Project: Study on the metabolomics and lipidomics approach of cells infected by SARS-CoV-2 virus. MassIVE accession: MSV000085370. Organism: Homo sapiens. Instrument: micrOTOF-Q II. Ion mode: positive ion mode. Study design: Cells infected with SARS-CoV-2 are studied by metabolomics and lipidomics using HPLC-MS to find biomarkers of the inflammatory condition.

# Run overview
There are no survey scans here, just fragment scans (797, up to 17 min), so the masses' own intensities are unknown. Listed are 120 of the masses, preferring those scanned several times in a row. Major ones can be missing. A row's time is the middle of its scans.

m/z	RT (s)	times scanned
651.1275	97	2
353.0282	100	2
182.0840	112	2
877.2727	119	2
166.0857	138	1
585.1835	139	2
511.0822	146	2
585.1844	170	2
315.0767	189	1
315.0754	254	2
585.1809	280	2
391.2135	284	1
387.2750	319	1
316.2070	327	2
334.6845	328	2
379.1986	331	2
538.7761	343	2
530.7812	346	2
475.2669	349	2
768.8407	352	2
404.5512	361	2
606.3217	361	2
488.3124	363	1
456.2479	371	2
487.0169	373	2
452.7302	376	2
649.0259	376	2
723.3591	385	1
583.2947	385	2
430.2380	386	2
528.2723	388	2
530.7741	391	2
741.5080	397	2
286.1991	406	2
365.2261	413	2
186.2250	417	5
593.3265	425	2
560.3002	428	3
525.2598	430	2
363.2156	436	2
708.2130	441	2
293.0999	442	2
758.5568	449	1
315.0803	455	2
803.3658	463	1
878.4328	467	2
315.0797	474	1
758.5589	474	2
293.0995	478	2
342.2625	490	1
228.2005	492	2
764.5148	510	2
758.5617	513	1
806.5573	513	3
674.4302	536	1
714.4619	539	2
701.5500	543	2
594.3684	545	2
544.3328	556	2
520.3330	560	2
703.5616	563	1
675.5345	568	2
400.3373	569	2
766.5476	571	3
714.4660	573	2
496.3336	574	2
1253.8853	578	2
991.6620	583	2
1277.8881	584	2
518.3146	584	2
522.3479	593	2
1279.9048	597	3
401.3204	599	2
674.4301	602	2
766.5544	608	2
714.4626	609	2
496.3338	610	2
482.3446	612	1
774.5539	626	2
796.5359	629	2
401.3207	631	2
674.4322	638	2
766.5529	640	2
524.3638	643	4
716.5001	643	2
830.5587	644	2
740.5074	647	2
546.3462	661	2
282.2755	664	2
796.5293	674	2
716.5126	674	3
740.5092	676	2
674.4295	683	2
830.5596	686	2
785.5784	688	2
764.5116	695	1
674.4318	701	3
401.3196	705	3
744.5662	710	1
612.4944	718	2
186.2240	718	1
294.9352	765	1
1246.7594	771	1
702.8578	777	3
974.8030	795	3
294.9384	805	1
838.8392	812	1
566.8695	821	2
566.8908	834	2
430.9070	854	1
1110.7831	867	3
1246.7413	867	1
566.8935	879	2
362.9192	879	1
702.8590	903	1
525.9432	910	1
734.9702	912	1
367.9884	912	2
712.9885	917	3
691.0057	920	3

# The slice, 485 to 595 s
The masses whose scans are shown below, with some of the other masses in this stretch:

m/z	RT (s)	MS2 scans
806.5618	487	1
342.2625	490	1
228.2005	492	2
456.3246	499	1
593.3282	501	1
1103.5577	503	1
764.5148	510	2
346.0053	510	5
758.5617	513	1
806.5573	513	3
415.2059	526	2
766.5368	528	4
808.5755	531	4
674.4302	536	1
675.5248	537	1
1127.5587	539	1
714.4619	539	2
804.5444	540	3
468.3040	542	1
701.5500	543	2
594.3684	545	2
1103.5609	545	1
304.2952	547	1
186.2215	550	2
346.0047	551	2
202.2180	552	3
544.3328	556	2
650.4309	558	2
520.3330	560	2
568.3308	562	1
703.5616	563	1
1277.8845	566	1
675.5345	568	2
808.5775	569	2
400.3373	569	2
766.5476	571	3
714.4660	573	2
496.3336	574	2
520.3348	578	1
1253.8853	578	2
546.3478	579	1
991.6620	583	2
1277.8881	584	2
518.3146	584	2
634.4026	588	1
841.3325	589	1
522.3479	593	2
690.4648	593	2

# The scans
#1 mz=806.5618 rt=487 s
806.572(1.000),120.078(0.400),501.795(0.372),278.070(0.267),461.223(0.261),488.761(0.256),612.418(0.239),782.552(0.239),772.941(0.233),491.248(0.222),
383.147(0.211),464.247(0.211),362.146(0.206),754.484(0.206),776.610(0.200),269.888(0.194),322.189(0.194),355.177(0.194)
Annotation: Best ion formula, uncertain: C46H81NO8P+. This scan alone may not settle the call. Some main peaks are unassigned, so the spectrum may be mixed.

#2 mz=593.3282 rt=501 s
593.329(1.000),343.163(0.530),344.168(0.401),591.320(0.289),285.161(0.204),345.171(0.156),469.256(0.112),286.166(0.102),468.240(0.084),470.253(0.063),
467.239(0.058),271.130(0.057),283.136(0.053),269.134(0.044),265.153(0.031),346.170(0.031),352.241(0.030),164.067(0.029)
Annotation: Best ion formula, uncertain: C33H45N4O6+.
Annotated peaks: m/z 265.153 C14H21N2O3+; m/z 285.161 C22H21+; m/z 343.163 C19H23N2O4+; m/z 344.168 C14H24N4O6+•; m/z 352.241 C15H34N3O6+; m/z 467.239 C28H35O6+; m/z 468.240 C30H32N2O3+•; m/z 469.256 C28H37O6+; m/z 470.253 C27H36NO6+; m/z 593.329 C33H45N4O6+ precursor
Candidates for C33H44N4O6 [M+H]+, with the chance of each: Urobilinogen, CCC1=C(C)C(Cc2[nH]c(Cc3[nH]c(CC4NC(=O)C(C)=C4CC)c(C)c3CCC(=O)O)c(CCC(=O)O)c2C)NC1=O 0.47; none of these 0.53

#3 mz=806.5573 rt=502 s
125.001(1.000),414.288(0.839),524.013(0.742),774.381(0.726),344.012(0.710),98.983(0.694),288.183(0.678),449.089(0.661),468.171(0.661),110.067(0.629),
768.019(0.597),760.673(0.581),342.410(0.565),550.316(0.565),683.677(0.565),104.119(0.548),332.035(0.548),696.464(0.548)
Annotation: Best ion formula, uncertain: C46H81NO8P+. This scan alone may not settle the call. Some main peaks are unassigned, so the spectrum may be mixed.

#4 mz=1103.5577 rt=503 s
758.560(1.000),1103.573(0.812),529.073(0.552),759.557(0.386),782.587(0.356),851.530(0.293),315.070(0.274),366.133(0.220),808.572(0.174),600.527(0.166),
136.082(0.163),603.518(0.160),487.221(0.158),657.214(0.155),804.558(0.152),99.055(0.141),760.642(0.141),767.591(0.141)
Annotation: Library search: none. Formula: undetermined. Low-mass fragments fit 99.055 C4H7N2O+.

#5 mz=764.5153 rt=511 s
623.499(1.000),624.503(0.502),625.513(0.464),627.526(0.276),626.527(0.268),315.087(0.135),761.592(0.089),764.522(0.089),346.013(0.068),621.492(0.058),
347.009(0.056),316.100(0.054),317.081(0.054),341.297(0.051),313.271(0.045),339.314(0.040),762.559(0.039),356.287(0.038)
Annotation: [M+H]+ of PE 38:6, C43H74NO8P (rule-based lipid annotation).
Annotated peaks: m/z 313.271 C19H37O3+; m/z 623.499 C41H67O4+; m/z 625.513 C41H69O4+; m/z 764.522 C43H75NO8P+ precursor

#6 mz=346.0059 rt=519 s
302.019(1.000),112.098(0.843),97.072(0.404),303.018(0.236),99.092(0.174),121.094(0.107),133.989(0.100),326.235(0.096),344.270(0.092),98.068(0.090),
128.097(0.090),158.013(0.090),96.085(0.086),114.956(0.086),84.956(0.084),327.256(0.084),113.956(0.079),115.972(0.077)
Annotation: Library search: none. Formula: undetermined. Mass differences fit CO2 to 302.019. Low-mass fragments fit 99.092 C5H11N2+.

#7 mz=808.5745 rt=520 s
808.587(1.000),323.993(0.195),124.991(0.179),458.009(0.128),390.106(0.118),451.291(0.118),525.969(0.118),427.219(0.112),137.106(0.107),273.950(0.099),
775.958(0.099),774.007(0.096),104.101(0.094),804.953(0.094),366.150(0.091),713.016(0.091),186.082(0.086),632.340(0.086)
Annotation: Best ion formula, uncertain: C46H83NO8P+. This scan alone may not settle the call.

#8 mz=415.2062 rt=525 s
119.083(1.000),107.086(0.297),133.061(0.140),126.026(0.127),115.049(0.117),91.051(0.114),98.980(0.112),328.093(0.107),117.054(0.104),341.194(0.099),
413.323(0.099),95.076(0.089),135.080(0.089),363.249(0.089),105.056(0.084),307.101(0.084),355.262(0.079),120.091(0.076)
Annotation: C22H32NaO6+; most likely C22H32O6 as [M+Na]+. No structure assigned. This scan alone may not settle the call.
Annotated peaks: m/z 107.086 C8H11+; m/z 117.054 C5H9O3+; m/z 133.061 C7H10NaO+; m/z 135.080 C9H11O+; m/z 341.194 C18H29O6+ (loss of C4H3Na)
Candidates for C22H32O6 [M+Na]+, with the chance of each: CC(=O)OC1(C)C(OC(=O)C2(C)OC2C)CCC2(C)CC(=O)C(=C(C)C)CC21 0.07; CC(=O)OCC(=CC(=O)O)CCC1C(C=O)=CC(O)C2C(C)(C)CCCC12C 0.03; none of these 0.90

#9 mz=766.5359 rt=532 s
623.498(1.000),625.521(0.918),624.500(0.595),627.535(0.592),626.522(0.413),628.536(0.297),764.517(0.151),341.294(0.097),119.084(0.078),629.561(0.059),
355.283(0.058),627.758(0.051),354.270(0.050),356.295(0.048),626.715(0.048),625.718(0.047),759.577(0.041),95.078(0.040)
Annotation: Fragments are those of a phosphatidylethanolamine. Mass fits PE 38:5, C43H76NO8P, as [M+H]+. Only the total of carbons and double bonds is known.
Annotated peaks: m/z 355.283 C21H39O4+

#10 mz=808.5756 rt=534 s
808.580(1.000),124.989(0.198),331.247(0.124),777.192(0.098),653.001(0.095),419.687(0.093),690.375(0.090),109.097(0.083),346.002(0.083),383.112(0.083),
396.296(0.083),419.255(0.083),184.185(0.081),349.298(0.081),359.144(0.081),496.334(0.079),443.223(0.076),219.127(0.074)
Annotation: Best ion formula, uncertain: C46H83NO8P+. This scan alone may not settle the call.

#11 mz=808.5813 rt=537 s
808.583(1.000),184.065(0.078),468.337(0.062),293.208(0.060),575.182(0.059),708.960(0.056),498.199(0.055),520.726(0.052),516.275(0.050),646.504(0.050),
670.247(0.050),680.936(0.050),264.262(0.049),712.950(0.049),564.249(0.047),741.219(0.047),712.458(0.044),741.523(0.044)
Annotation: Best ion formula, uncertain: C46H83NO8P+. This scan alone may not settle the call.

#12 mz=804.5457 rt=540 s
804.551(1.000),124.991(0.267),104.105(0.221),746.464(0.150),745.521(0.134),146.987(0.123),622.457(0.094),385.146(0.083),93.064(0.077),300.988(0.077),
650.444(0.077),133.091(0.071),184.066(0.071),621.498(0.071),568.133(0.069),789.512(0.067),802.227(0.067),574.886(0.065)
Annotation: Best ion formula, uncertain: C44H80NNaO8P+.

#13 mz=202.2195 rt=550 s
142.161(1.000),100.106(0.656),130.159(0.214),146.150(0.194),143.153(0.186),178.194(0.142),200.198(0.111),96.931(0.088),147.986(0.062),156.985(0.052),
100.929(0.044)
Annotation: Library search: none. Formula: undetermined.

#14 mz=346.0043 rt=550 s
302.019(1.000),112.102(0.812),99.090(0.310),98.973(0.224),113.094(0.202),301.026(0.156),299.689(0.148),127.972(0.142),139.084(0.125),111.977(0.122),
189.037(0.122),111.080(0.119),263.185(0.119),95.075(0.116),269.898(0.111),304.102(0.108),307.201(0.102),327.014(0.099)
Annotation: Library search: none. Formula: undetermined. Low-mass fragments fit 111.080 C7H11O+, 99.090 C5H11N2+.

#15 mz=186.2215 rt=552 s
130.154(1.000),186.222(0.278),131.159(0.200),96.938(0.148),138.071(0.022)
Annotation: Best ion formula, uncertain: C12H28N+. This scan alone may not settle the call. Some main peaks are unassigned, so the spectrum may be mixed.

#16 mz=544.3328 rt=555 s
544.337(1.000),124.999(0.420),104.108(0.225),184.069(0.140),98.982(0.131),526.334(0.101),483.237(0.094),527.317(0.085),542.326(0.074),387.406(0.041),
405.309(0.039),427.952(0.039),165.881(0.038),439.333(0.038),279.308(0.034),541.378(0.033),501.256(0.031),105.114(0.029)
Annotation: Best ion formula, uncertain: C28H51NO7P+.

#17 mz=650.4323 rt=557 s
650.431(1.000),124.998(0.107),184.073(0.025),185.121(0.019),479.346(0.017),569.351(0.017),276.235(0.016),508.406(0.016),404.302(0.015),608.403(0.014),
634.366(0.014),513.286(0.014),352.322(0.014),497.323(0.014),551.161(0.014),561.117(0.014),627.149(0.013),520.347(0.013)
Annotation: Best ion formula, uncertain: C33H65NO9P+.
Annotated peaks: m/z 124.998 C2H6O4P+; m/z 184.073 C5H15NO4P+; m/z 479.346 C25H52O6P+; m/z 497.323 C24H50O8P+; m/z 650.431 C33H65NO9P+ precursor

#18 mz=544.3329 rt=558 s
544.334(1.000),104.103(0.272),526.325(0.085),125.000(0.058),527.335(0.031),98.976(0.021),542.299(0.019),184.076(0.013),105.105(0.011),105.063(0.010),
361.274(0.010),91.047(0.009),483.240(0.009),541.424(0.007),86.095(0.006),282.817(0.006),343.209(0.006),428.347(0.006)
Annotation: Best ion formula, uncertain: C28H51NO7P+.

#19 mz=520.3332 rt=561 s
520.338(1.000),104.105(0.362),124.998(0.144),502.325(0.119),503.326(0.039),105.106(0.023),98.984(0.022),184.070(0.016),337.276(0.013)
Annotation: The ion is C26H51NO7P+.

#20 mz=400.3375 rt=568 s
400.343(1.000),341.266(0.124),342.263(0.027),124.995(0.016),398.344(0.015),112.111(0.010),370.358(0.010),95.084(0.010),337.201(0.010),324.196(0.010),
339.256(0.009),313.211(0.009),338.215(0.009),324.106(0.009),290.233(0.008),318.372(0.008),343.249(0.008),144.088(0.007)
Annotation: Best ion formula, uncertain: C23H46NO4+.
Annotated peaks: m/z 95.084 C7H11+; m/z 112.111 C7H14N+; m/z 290.233 C15H32NO4+; m/z 341.266 C20H37O4+ (loss of C3H9N); m/z 342.263 C19H36NO4+ (loss of C4H10); m/z 400.343 C23H46NO4+ precursor

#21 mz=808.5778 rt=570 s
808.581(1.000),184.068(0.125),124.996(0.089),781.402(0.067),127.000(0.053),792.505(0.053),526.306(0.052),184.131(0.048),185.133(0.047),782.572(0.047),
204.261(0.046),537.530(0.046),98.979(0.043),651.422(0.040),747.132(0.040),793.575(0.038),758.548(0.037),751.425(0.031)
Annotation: Best ion formula, uncertain: C46H83NO8P+.

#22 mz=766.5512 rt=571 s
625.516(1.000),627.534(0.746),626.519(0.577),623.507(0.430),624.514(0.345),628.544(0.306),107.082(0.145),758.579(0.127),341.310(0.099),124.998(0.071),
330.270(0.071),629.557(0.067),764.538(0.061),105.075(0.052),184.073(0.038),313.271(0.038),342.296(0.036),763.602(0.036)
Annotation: Best ion formula, uncertain: C40H81NO10P+.
Annotated peaks: m/z 624.514 C37H70NO6+; m/z 628.544 C37H74NO6+; m/z 629.557 C38H78O4P+

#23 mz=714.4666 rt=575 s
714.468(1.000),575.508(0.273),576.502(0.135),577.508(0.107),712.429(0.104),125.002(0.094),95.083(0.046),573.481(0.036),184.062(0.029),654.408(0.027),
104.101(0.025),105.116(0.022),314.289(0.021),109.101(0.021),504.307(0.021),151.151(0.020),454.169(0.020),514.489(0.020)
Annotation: Best ion formula, uncertain: C38H69NO9P+. This scan alone may not settle the call.

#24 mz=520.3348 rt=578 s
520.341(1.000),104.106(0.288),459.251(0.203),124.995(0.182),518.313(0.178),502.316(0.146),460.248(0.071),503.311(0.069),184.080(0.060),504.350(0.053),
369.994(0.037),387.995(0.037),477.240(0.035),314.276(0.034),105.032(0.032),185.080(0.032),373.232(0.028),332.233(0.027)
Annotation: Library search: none. Candidate ion formulas, none certain: C26H51NO7P+ 0.27. Mass differences fit NH3 to 503.311. Low-mass fragments fit 104.106 C5H14NO+. Possible markers: 104.106 (choline).

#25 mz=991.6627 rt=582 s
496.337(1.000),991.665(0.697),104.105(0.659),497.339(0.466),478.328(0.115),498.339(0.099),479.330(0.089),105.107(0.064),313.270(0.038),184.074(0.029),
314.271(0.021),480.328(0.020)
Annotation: A weak lead: LPC 16:0, C24H50NO7P, [2M+H]+. Another ion of the same compound would help confirm this.

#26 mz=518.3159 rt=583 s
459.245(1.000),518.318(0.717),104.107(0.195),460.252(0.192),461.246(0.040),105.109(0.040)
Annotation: Appears at about the same time as scan 25, and together they fit one molecule, C24H50NO7P, as [2M+H]+ there and [M+Na]+ here. Probably LPC 16:0, C24H50NO7P, as [M+Na]+.
Annotated peaks: m/z 104.107 C5H14NO+; m/z 459.245 C21H41NaO7P+ (loss of C3H9N); m/z 518.318 C24H50NNaO7P+ precursor

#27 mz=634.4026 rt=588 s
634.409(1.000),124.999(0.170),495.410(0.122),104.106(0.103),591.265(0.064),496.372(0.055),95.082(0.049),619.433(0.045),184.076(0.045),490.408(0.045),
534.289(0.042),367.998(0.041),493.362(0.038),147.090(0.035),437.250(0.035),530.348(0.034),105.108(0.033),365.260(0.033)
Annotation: Best ion formula, uncertain: C32H61NO9P+.

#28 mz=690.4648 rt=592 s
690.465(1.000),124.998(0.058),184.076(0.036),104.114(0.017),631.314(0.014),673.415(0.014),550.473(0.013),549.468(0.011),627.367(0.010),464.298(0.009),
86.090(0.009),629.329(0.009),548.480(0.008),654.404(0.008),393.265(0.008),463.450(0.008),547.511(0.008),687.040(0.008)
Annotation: Best ion formula, uncertain: C36H69NO9P+. This scan alone may not settle the call.

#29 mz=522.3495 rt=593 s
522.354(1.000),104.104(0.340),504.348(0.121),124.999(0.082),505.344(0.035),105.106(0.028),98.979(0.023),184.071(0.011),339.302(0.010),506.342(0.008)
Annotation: Best ion formula, uncertain: C26H53NO7P+. Another ion of the same compound would help confirm this.

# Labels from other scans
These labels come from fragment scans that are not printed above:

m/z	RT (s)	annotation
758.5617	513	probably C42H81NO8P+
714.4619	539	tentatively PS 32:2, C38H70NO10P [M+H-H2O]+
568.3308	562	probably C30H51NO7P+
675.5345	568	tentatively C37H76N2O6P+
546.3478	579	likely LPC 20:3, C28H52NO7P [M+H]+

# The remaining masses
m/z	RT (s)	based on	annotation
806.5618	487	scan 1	tentatively C46H81NO8P+ (the spectrum may be mixed)
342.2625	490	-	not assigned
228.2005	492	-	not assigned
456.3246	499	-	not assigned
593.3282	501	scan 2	tentatively C33H45N4O6+
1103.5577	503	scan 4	not assigned
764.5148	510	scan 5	PE 38:6, C43H74NO8P [M+H]+
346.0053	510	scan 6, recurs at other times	not assigned (perhaps background, or a peak's tail)
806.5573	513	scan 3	tentatively C46H81NO8P+ (the spectrum may be mixed)
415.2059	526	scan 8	probably C22H32O6 [M+Na]+
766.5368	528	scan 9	PE 38:5, C43H76NO8P [M+H]+
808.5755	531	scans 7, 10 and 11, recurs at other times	tentatively C46H83NO8P+ (perhaps background, or a peak's tail)
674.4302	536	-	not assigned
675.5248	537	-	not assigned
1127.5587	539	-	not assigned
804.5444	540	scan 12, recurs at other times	tentatively C44H80NNaO8P+ (perhaps background, or a peak's tail)
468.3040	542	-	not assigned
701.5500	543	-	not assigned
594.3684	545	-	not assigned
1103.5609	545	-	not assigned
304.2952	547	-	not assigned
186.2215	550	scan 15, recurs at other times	tentatively C12H28N+ (the spectrum may be mixed) (perhaps background, or a peak's tail)
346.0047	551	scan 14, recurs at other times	not assigned (perhaps background, or a peak's tail)
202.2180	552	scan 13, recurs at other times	not assigned (perhaps background, or a peak's tail)
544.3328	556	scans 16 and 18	tentatively C28H51NO7P+
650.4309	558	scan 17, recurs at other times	tentatively C33H65NO9P+ (perhaps background, or a peak's tail)
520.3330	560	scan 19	probably C26H51NO7P+
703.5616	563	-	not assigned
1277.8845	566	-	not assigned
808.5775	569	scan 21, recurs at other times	tentatively C46H83NO8P+ (perhaps background, or a peak's tail)
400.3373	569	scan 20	tentatively C23H46NO4+
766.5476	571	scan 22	tentatively C40H81NO10P+
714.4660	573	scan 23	tentatively C38H69NO9P+
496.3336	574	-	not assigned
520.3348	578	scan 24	not assigned
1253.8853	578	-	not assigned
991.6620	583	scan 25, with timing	probably [2M+H]+ of the molecule that gives 518.3146 (likely LPC 16:0)
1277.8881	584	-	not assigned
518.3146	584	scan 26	likely LPC 16:0, C24H50NO7P [M+Na]+
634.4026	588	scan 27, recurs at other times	tentatively C32H61NO9P+ (perhaps background, or a peak's tail)
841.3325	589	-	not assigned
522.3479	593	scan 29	tentatively C26H53NO7P+
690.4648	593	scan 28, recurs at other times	tentatively C36H69NO9P+ (perhaps background, or a peak's tail)

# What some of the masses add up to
- At 584 s, 2 masses probably come from one molecule, likely LPC 16:0 (C24H50NO7P): 518.3146 [M+Na]+ and 991.6620 [2M+H]+.